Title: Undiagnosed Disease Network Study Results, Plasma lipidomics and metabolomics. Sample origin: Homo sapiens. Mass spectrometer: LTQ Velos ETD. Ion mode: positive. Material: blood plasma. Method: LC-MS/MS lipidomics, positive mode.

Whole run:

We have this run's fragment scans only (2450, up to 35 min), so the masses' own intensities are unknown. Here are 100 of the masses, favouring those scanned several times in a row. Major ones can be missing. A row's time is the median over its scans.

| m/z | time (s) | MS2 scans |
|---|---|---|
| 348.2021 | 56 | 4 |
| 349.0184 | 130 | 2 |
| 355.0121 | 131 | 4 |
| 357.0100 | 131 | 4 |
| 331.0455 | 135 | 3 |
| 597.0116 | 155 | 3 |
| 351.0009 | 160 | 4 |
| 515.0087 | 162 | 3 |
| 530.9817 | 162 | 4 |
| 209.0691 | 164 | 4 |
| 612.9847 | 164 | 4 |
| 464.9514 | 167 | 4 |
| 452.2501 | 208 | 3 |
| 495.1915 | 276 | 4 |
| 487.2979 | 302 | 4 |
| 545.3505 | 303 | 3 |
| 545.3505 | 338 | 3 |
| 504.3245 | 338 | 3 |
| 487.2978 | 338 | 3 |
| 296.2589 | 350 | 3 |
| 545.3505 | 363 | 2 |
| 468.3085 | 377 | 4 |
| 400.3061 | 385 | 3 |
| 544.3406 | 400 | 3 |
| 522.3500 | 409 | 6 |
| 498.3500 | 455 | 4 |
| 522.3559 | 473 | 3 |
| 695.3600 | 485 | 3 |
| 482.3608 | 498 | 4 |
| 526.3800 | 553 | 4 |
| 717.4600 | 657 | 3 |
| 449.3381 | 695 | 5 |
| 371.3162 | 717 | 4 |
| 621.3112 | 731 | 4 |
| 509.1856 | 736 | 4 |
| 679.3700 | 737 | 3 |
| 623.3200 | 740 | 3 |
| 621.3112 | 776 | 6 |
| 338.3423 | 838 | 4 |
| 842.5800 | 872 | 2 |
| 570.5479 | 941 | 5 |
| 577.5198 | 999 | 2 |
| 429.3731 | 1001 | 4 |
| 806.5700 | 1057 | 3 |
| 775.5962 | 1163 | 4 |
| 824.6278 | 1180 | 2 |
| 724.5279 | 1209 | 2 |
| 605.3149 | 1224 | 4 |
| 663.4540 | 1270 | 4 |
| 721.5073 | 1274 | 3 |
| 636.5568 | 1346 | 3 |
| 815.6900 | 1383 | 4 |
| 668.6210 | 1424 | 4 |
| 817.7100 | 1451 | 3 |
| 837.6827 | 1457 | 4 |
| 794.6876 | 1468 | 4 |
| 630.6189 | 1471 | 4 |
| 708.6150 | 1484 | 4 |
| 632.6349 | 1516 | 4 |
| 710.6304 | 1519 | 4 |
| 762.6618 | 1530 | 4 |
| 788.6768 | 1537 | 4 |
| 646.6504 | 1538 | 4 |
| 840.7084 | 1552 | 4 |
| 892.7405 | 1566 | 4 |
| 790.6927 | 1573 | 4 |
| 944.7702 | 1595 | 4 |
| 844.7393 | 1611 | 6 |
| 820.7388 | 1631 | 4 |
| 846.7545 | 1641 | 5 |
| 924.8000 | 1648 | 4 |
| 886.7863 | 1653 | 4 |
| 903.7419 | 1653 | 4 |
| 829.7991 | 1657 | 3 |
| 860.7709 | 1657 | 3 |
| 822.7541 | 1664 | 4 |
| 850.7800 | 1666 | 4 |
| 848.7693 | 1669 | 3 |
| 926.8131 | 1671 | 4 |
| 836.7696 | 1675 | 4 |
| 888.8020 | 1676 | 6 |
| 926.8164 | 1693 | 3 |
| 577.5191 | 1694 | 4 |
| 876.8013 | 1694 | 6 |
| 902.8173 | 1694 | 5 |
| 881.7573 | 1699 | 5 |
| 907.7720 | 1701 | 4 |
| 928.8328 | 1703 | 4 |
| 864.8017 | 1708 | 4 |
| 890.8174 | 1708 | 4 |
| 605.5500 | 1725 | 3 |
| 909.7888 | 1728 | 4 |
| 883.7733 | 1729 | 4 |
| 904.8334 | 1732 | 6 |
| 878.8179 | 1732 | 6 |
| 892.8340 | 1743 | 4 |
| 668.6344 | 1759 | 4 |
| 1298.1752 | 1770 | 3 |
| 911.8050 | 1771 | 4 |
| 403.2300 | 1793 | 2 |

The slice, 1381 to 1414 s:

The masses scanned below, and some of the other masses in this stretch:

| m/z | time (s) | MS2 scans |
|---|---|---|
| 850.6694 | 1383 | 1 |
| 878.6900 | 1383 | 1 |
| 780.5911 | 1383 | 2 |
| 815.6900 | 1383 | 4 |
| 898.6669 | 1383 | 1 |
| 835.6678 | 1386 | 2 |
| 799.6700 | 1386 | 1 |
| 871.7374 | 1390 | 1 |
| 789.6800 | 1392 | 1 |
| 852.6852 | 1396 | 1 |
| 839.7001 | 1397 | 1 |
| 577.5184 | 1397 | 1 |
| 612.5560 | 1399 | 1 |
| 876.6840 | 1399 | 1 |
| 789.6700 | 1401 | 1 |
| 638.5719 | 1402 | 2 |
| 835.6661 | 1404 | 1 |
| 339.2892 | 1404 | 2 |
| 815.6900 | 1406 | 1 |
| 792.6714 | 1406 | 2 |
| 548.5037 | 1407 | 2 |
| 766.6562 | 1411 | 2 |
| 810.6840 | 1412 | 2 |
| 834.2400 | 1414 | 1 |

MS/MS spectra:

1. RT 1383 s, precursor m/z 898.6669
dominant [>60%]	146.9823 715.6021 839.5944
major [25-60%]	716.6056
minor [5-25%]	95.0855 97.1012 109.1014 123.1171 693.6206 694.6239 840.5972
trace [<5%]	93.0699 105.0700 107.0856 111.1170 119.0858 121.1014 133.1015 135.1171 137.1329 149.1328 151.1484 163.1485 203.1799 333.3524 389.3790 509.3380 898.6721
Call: Precursor loses C3H9N to 839.5944. Fragment formulas: 839.5944 C49H85NaO7P+, 693.6206 C47H81O3+, 146.9823 C2H5NaO4P+, 95.0855 C7H11+. Tentatively the lipid PC O-44:6 (C52H94NO7P, [M+Na]+).

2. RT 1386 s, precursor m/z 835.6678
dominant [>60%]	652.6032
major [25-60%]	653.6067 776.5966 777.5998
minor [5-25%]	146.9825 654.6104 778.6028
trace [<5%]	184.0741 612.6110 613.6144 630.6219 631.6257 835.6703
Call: Lipid SM 42:2;O2 (C47H93N2O6P, [M+Na]+); chains and positions are not fixed.

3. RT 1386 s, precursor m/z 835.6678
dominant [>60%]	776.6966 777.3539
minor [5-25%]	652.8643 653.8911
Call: Composition C47H93N2NaO6P+; not identified further. This scan alone may not settle the call. Much of the strong signal is not assigned to this ion.

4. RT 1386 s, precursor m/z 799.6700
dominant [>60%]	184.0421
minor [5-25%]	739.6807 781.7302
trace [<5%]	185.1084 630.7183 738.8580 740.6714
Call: Ion formula probably C46H92N2O6P+. This scan alone may not settle the call.

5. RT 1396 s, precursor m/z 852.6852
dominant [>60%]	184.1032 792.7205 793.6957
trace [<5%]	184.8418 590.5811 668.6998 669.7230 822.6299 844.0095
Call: Ion formula probably C50H95NO7P+. This scan alone may not settle the call. Much of the strong signal is not assigned to this ion.

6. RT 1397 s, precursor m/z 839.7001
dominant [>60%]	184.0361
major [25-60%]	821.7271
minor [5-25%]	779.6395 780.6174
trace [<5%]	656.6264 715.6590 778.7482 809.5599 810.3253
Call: Ion formula probably C49H96N2O6P+. This scan alone may not settle the call.

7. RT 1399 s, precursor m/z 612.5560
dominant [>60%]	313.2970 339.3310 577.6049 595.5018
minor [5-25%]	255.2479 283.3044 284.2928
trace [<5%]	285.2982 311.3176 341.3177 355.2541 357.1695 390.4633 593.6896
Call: Ion formula probably C37H74NO5+. This scan alone may not settle the call.

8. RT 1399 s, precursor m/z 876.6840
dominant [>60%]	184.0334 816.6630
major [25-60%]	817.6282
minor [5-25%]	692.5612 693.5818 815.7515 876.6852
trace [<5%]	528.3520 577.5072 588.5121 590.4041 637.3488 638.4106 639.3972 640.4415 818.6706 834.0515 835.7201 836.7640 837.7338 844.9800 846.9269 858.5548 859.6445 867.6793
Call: Precursor loses C2H4O2 to 816.6630. Ion formula probably C52H95NO7P+. This scan alone may not settle the call.

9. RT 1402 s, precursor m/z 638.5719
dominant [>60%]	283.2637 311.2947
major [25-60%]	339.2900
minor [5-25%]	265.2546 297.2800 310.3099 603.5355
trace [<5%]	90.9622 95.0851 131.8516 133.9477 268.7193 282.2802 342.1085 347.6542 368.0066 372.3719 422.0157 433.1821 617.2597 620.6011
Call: Assigned ions: 603.5355 C39H71O4+, 339.2900 C21H39O3+, 311.2947 C20H39O2+, 310.3099 C20H40NO+, 297.2800 C19H37O2+, 283.2637 C18H35O2+. Level 3: DG 18:1_18:1 | C39H72O5 | [M+NH4]+. Double-bond positions are not determined.

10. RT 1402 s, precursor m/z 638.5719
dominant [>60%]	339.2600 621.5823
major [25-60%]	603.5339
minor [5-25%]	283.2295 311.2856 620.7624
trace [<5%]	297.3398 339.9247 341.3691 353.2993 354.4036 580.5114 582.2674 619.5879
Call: Precursor loses H2O + NH3 to 603.5339. Ion formula probably C39H76NO5+. This scan alone may not settle the call. Much of the strong signal is not assigned to this ion.

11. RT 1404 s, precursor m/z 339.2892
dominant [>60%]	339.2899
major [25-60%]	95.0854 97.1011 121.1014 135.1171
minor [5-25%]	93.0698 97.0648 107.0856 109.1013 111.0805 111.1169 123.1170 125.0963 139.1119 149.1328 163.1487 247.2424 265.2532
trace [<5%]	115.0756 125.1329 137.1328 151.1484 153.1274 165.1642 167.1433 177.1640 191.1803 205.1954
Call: Composition C21H39O3+; not identified further.

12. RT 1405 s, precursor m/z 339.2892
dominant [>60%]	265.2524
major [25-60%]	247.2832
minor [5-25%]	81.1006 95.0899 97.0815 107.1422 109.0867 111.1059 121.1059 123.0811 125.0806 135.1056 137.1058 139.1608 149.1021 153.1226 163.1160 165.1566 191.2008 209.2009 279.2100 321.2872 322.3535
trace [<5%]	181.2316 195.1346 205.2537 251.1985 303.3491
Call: Likely formula C21H38O3 ([M+H]+, ion C21H39O3+).

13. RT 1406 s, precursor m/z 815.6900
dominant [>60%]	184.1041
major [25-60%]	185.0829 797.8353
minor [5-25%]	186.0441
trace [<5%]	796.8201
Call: Ion formula probably C47H94N2O6P+. What was isolated is the M+2 isotope of that ion.

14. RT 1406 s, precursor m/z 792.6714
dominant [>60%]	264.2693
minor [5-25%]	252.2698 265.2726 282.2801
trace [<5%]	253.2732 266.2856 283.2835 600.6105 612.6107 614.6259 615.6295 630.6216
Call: Assigned ions: 614.6259 C42H80NO+, 282.2801 C18H36NO+, 264.2693 C18H34N+, 252.2698 C17H34N+. Probably HexCer 42:2;O2, C48H91NO8, as [M+H-H2O]+.

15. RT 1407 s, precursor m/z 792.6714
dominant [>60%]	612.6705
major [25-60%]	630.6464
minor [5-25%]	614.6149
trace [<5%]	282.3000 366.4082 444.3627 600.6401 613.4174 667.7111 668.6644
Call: Composition C48H90NO7+; not identified further. This scan alone may not settle the call.

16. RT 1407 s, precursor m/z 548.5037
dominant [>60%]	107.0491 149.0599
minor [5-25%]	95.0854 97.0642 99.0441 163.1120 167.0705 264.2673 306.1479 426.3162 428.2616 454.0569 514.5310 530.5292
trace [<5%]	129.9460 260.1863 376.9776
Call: [M+NH4]+ of C35H62O3; probably Irganox 1076, CCCCCCCCCCCCCCCCCCOC(=O)CCc1cc(C(C)(C)C)c(O)c(C(C)(C)C)c1 or a near isomer. Class: Fatty Acyls.
Candidates for C35H62O3 [M+NH4]+, with the chance of each:
  39% Irganox 1076, CCCCCCCCCCCCCCCCCCOC(=O)CCc1cc(C(C)(C)C)c(O)c(C(C)(C)C)c1
  13% docosyl 3-(3-tert-butyl-4-hydroxyphenyl)propanoate, CCCCCCCCCCCCCCCCCCCCCCOC(=O)CCc1ccc(O)c(C(C)(C)C)c1
  7% hexacosyl 3-(4-hydroxyphenyl)propanoate, CCCCCCCCCCCCCCCCCCCCCCCCCCOC(=O)CCc1ccc(O)cc1
  4% CCCCCCCCCCCCCCC(CCC)OC(=O)CCc1cc(C(C)(C)C)c(O)c(C(C)(C)C)c1
  4% CCCCCCCCCCCC(CCCCCC)OC(=O)CCc1cc(C(C)(C)C)c(O)c(C(C)(C)C)c1
  33% not listed

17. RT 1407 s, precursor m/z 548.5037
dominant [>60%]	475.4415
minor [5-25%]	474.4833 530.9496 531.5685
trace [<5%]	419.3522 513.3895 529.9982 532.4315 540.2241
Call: Composition C35H66NO3+; not identified further. This scan alone may not settle the call.

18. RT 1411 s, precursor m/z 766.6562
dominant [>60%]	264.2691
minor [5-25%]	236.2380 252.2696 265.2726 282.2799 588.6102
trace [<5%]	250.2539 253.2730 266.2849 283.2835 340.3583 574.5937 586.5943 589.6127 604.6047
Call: Likely formula C46H89NO8 ([M+H-H2O]+, ion C46H88NO7+). Class: Sphingolipids.

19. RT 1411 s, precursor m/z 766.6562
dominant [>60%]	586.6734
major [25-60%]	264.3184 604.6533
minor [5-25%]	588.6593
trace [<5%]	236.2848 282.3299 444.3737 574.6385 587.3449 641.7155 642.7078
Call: Composition C46H88NO7+; not identified further. This scan alone may not settle the call. Much of the strong signal is not assigned to this ion.

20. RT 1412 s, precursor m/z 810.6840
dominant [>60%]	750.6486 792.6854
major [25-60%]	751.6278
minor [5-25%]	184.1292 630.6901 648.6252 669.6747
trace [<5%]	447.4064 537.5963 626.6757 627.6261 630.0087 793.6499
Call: Ion formula probably C48H92NO8+. This scan alone may not settle the call.

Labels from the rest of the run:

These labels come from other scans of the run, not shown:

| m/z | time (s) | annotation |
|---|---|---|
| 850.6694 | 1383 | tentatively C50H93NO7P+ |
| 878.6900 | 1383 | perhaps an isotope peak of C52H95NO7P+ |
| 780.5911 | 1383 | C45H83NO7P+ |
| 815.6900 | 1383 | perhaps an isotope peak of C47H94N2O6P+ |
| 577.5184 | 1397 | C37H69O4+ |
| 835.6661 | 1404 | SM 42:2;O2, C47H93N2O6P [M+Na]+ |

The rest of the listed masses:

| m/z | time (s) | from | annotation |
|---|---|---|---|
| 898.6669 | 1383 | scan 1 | tentatively PC O-44:6, C52H94NO7P [M+Na]+ |
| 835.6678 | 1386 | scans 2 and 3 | SM 42:2;O2, C47H93N2O6P [M+Na]+ |
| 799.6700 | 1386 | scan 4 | tentatively C46H92N2O6P+ |
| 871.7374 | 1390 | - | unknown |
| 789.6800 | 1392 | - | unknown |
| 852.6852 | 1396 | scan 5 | tentatively C50H95NO7P+ (the spectrum may be mixed) |
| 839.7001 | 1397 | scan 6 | tentatively C49H96N2O6P+ |
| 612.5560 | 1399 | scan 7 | tentatively C37H74NO5+ |
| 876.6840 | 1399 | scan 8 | tentatively C52H95NO7P+ |
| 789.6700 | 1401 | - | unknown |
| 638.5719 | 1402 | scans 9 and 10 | DG 18:1_18:1, C39H72O5 [M+NH4]+ |
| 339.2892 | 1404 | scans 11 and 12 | probably C21H38O3 [M+H]+ |
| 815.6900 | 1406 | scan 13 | perhaps an isotope peak of C47H94N2O6P+ |
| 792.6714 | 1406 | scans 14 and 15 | likely HexCer 42:2;O2, C48H91NO8 [M+H-H2O]+ |
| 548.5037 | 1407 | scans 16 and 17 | likely Irganox 1076 or an isomer, C35H62O3 [M+NH4]+, usually a lab contaminant |
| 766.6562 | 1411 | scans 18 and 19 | probably C46H89NO8 [M+H-H2O]+ |
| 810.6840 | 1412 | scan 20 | tentatively C48H92NO8+ |
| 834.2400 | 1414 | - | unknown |